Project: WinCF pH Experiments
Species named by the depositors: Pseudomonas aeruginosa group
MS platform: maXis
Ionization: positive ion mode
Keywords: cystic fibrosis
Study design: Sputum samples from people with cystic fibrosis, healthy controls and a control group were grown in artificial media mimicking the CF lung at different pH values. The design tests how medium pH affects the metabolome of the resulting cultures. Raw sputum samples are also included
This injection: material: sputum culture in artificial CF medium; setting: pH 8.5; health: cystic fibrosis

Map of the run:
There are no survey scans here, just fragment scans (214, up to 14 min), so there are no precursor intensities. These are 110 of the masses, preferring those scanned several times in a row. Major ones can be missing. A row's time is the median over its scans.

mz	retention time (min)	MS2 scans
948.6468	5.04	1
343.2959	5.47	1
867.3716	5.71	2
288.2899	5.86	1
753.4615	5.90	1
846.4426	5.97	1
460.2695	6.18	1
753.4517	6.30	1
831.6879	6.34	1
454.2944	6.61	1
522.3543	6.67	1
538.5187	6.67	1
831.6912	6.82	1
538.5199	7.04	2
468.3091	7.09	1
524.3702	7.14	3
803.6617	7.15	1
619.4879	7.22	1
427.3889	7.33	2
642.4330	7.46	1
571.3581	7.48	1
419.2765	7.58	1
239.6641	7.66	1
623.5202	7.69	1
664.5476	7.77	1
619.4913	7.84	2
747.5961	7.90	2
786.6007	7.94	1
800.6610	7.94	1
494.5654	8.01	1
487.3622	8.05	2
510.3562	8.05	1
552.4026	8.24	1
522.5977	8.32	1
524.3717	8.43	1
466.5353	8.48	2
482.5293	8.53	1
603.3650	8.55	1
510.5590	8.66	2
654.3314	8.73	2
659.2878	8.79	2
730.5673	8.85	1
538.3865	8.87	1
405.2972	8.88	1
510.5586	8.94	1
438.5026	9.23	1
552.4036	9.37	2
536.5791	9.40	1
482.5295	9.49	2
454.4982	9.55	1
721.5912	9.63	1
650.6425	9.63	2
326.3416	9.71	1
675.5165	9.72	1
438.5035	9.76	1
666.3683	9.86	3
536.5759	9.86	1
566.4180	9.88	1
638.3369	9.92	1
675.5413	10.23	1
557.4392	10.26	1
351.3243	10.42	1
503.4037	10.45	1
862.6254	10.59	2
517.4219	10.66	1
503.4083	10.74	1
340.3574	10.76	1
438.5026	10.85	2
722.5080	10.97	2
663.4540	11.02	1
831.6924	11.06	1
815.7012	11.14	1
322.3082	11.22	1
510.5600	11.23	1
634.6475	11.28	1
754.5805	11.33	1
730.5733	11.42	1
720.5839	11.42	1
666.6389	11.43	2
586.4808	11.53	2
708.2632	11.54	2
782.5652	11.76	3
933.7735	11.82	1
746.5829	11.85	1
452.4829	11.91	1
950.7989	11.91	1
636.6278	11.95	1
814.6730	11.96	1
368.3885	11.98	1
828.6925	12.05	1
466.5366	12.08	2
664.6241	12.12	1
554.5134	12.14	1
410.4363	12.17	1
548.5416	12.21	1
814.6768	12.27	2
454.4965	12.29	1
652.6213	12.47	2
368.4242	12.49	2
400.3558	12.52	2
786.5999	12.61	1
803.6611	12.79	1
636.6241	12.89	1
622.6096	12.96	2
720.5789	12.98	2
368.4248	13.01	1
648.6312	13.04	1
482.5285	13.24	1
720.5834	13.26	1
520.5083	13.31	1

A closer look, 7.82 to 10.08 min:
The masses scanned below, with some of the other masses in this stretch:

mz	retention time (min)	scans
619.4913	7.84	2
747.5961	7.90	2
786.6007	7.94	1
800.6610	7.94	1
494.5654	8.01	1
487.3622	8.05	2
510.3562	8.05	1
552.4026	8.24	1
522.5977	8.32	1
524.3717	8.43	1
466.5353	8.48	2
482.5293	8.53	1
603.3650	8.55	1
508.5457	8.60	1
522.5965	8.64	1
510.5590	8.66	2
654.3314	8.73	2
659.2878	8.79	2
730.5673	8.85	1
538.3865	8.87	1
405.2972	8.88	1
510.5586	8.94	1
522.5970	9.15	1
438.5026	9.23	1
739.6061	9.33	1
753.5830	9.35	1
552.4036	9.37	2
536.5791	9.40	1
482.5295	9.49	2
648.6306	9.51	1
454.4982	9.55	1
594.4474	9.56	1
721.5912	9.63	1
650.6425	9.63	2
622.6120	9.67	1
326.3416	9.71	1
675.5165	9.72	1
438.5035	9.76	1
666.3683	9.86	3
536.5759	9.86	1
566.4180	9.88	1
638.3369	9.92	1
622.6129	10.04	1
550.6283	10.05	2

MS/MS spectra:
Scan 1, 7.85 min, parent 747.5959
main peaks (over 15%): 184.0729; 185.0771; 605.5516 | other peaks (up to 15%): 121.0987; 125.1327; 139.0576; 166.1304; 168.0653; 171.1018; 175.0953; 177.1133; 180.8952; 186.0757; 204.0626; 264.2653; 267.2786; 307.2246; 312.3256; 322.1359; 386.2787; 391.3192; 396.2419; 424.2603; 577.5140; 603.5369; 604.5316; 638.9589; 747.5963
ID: By mass alone: 171.1018 C9H15O3+, 125.1327 C9H17+.

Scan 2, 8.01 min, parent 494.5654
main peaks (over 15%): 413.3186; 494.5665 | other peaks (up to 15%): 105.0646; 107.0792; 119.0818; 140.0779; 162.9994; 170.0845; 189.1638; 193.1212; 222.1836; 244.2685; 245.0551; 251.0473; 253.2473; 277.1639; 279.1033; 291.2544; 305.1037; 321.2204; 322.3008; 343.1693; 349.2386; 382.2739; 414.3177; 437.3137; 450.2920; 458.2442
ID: Ion formula probably C34H72N+. A better scan would help confirm this.

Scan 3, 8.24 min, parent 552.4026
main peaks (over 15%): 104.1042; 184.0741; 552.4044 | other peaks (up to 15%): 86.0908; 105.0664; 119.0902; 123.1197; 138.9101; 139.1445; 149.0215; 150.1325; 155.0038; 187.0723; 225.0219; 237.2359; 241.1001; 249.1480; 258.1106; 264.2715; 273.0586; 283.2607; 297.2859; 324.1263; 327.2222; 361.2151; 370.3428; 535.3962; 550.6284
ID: Tentatively the lipid LPC 20:0 (C28H58NO7P, [M+H]+). (p = 0.57)

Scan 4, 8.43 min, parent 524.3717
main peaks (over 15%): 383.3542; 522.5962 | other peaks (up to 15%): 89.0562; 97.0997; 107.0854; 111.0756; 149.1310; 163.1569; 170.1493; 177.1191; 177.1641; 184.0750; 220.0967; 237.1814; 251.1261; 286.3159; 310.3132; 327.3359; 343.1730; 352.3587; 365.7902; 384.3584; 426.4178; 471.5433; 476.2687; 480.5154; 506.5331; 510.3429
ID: Losses from the precursor: C2H8NO4P to 383.3542. Assigned product ions: 352.3587 C23H46NO+, 107.0854 C8H11+. Ion formula probably C26H55NO7P+.

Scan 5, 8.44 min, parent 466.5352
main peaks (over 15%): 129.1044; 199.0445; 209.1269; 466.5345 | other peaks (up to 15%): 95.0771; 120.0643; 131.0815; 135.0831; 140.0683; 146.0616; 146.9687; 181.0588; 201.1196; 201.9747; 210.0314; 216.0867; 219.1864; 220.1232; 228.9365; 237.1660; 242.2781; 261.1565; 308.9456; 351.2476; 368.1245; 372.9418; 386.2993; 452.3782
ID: Ion formula probably C32H68N+. Some main peaks are unassigned, so the spectrum may be mixed.

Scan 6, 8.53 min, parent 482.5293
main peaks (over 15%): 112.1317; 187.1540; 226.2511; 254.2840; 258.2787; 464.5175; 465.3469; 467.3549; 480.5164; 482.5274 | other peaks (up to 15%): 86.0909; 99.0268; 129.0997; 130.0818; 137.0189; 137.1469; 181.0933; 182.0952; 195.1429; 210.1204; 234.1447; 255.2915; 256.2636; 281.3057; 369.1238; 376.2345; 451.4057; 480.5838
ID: Losses from the precursor: H2O to 464.5175. Composition C32H68NO+; not identified further. A better scan would help confirm this. Some main peaks are unassigned, so the spectrum may be mixed.

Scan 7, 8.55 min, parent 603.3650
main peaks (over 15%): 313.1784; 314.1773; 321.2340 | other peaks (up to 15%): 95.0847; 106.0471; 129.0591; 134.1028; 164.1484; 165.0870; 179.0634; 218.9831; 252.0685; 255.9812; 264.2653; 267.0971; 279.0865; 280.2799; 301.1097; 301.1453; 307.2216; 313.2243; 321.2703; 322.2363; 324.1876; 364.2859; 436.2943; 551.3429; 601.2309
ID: Ion formula probably C36H52NaO6+. (p = 0.55)

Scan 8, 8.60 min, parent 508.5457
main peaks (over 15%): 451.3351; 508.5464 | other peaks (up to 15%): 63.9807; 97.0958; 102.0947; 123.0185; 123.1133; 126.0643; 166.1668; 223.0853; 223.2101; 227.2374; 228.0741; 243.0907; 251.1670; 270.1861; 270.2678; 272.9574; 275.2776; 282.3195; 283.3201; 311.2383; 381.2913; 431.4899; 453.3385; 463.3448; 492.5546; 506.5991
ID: Ion formula probably C34H70NO+. A better scan would help confirm this.

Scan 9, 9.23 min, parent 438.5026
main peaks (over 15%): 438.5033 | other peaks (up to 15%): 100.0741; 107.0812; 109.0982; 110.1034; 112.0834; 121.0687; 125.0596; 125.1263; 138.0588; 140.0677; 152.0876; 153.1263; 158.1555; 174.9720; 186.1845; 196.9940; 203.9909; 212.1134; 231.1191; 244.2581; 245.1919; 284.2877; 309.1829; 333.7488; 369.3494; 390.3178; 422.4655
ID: Ion formula probably C30H64N+. A better scan would help confirm this. Some main peaks are unassigned, so the spectrum may be mixed.

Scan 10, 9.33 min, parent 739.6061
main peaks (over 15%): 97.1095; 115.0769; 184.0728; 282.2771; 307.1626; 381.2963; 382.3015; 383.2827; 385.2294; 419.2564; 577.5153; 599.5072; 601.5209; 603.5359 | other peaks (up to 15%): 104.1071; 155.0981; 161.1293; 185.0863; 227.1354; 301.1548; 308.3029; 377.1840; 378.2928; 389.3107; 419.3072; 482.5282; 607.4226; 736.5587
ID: By mass alone: 104.1071 C5H14NO+.

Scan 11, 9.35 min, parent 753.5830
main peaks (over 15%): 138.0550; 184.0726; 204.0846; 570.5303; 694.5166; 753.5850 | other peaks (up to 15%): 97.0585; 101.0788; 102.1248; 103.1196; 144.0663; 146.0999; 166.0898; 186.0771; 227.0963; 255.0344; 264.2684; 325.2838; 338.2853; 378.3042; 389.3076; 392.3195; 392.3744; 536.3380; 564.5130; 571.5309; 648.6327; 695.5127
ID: Ion formula probably C41H83N2NaO6P+. Another ion of the same compound would help confirm this. (p = 0.59)

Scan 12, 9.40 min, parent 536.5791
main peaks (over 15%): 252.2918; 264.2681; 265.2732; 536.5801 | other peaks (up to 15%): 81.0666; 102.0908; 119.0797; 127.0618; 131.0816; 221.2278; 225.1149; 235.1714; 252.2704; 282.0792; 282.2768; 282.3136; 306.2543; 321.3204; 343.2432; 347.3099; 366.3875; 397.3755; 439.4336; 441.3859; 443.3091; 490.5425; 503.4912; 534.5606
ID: Candidate ion formulas, none certain: C36H74NO+ 0.17.

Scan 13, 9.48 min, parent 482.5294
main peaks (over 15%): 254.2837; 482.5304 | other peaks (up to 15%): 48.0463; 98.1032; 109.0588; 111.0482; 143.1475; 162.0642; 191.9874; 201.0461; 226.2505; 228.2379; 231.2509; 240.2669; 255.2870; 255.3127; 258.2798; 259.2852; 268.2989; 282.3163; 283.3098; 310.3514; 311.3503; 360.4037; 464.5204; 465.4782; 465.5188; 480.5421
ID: Losses from the precursor: H2O to 464.5204. Composition C32H68NO+; not identified further. A better scan would help confirm this.

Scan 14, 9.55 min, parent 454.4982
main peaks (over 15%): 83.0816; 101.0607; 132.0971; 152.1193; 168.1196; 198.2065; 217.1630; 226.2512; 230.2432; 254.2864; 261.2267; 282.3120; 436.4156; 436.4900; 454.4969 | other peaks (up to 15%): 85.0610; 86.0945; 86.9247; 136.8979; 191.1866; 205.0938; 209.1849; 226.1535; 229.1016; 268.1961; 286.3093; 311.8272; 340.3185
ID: Ion formula probably C30H64NO+. Some main peaks are unassigned, so the spectrum may be mixed.

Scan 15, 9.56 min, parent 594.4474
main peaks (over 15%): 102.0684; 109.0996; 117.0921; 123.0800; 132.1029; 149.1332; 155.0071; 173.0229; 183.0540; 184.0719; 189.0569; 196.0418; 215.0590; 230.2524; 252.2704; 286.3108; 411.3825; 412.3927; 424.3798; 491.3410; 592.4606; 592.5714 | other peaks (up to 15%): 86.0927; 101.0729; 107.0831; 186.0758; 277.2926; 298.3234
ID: By mass alone: 149.1332 C11H17+.

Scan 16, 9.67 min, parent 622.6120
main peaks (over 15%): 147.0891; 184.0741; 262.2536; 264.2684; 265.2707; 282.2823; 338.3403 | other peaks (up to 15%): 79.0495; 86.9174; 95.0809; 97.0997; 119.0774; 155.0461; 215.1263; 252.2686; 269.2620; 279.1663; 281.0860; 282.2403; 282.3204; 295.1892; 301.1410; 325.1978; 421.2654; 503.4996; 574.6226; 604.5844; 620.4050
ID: Peaks explained: 264.2684 C18H34N+, 262.2536 C18H32N+. Tentatively the lipid Cer 40:1;O2 (C40H79NO3, [M+H]+). Some main peaks are unassigned, so the spectrum may be mixed.

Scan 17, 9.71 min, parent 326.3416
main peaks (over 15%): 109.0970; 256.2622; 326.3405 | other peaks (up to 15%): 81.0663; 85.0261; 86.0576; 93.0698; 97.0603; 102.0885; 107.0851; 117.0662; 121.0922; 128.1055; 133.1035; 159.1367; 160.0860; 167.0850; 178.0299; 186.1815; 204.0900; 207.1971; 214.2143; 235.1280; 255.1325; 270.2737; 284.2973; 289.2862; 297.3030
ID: Assigned ions: 256.2622 C16H34NO+, 107.0851 C8H11+, 93.0698 C7H9+. Ion formula probably C21H44NO+.

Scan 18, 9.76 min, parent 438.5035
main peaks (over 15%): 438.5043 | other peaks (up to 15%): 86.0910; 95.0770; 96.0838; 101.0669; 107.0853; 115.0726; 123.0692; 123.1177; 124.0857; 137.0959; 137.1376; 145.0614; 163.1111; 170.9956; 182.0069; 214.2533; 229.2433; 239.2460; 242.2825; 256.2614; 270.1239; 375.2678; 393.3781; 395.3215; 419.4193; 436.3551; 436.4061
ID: Ion formula probably C30H64N+.

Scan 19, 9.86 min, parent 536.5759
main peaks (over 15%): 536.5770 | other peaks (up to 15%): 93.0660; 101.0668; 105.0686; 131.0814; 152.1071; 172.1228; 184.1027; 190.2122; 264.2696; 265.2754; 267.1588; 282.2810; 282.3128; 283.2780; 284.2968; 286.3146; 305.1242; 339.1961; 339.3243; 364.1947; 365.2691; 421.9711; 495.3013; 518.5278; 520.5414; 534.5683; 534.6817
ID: Ion formula probably C36H74NO+. A better scan would help confirm this.

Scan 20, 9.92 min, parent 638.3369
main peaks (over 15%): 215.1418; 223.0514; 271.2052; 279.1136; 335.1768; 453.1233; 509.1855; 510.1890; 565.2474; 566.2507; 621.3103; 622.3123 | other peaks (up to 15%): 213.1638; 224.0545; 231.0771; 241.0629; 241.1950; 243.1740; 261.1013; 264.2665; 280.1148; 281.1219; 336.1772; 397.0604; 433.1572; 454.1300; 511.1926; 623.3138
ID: Losses from the precursor: NH3 to 621.3103. Assigned ions: 621.3103 C33H51O7P2+, 565.2474 C29H43O7P2+, 509.1855 C25H35O7P2+, 223.0514 C11H12O3P+. Ion formula probably C33H54NO7P2+. (p = 0.58)

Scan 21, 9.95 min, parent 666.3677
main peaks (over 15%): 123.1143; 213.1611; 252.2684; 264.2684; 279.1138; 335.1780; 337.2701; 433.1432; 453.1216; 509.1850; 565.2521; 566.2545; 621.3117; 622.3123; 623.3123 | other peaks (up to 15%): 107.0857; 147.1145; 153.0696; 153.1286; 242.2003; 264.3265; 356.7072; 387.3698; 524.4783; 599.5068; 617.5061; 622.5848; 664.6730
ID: Losses from the precursor: C2H7N to 621.3117. By mass alone: 107.0857 C8H11+.

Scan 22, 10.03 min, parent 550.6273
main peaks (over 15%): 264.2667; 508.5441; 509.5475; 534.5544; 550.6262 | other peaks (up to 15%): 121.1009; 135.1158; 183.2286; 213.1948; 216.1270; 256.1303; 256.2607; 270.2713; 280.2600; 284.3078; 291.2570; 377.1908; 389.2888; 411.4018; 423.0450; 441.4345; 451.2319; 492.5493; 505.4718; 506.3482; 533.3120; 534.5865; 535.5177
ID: Ion formula probably C38H80N+.

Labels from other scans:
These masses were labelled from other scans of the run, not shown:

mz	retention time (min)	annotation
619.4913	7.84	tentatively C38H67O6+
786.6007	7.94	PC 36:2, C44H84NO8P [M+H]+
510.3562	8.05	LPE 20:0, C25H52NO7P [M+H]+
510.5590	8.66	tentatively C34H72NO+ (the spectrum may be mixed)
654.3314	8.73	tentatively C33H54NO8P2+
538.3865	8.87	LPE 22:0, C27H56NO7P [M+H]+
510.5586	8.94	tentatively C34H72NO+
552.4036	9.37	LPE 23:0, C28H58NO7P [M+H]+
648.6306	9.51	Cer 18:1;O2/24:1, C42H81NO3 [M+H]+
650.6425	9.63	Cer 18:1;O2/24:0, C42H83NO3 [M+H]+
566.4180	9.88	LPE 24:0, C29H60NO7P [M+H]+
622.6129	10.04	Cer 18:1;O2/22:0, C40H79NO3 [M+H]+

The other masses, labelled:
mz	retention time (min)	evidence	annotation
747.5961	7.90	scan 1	no label
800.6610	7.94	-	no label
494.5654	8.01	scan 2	tentatively C34H72N+
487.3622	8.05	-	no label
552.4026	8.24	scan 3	tentatively LPC 20:0, C28H58NO7P [M+H]+
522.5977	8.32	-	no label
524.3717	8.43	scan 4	tentatively C26H55NO7P+
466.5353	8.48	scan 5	tentatively C32H68N+ (the spectrum may be mixed)
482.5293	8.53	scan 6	probably C32H68NO+ (the spectrum may be mixed)
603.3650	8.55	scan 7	tentatively C36H52NaO6+
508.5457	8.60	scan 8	tentatively C34H70NO+
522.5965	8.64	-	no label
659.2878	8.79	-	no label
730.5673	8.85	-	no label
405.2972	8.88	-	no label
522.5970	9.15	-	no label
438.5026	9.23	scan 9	tentatively C30H64N+ (the spectrum may be mixed)
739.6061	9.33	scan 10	no label
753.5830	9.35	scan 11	tentatively C41H83N2NaO6P+
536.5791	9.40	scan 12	no label
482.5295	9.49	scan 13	probably C32H68NO+
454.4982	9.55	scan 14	tentatively C30H64NO+ (the spectrum may be mixed)
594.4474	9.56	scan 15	no label
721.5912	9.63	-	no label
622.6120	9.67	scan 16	tentatively Cer 40:1;O2, C40H79NO3 [M+H]+ (the spectrum may be mixed)
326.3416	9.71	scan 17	tentatively C21H44NO+
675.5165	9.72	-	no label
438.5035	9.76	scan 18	tentatively C30H64N+
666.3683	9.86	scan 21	no label
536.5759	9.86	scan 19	tentatively C36H74NO+
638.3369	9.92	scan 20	tentatively C33H54NO7P2+
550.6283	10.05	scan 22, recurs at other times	tentatively C38H80N+ (perhaps background, or a peak's tail)